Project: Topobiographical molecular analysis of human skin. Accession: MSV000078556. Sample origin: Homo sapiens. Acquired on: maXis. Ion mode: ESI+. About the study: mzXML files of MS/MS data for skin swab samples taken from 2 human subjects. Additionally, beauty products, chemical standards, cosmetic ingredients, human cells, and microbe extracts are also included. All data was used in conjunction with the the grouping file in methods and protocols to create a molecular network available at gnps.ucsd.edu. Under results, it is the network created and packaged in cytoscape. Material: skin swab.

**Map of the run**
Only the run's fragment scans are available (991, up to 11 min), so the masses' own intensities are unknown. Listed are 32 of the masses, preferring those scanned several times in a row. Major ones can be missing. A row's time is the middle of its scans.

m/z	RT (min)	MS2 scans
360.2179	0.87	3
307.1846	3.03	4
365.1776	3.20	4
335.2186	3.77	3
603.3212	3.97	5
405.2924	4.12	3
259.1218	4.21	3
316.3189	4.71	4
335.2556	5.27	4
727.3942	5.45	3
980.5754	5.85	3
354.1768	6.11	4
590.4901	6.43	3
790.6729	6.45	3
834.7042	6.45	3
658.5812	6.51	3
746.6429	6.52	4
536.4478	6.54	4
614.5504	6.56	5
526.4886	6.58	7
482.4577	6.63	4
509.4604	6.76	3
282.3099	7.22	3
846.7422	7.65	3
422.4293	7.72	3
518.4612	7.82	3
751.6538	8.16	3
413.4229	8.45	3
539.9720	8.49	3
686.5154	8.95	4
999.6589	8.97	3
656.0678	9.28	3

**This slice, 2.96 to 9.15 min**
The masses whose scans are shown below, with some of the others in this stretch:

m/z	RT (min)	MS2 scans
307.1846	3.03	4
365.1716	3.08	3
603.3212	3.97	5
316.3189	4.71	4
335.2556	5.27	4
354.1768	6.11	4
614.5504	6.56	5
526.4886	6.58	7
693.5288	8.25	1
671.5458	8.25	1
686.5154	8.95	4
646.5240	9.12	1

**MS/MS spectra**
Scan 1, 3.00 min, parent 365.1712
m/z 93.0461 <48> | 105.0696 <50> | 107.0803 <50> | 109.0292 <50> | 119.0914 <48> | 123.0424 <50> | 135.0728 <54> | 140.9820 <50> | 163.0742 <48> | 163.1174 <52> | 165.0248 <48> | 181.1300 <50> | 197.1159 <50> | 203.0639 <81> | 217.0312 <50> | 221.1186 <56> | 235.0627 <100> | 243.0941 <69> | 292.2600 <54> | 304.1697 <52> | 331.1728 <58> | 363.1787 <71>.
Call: Ion formula probably C18H25N2O6+. This spectrum alone may not be enough to confirm it.

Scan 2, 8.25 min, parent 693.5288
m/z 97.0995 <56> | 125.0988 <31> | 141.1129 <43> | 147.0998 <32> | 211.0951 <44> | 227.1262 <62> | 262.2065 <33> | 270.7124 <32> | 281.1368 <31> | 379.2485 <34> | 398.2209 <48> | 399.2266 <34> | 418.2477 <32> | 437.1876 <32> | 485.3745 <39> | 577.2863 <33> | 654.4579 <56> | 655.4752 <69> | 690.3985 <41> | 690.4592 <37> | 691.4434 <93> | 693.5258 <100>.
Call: Ion formula probably C39H74NaO8+. This ion alone may not settle the call.

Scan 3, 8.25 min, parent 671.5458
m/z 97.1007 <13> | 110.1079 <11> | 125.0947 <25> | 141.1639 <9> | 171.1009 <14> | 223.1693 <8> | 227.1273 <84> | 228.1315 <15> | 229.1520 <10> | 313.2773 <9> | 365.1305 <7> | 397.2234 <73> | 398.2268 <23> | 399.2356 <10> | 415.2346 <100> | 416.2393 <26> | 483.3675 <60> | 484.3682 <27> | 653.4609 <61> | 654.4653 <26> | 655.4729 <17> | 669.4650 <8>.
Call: Ion formula probably C39H75O8+. This ion alone may not settle the call. Some main peaks are unassigned, so the spectrum may be mixed.

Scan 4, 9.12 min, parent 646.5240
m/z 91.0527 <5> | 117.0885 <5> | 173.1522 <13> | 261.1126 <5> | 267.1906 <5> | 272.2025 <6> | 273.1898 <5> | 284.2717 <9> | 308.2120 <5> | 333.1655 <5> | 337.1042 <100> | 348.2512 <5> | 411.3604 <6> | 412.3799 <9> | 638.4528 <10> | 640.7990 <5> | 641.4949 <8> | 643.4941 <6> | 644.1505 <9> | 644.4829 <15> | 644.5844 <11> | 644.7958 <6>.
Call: Ion formula probably C36H72NO8+. This ion alone may not settle the call.

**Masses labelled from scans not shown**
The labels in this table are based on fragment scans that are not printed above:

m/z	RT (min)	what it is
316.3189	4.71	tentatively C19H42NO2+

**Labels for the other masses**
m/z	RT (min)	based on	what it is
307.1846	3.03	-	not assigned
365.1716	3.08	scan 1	tentatively C18H25N2O6+
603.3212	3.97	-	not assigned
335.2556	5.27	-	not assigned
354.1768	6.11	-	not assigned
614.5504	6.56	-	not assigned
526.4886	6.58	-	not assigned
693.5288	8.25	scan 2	tentatively C39H74NaO8+
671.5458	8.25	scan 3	tentatively C39H75O8+ (the spectrum may be mixed)
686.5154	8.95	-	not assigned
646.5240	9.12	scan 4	tentatively C36H72NO8+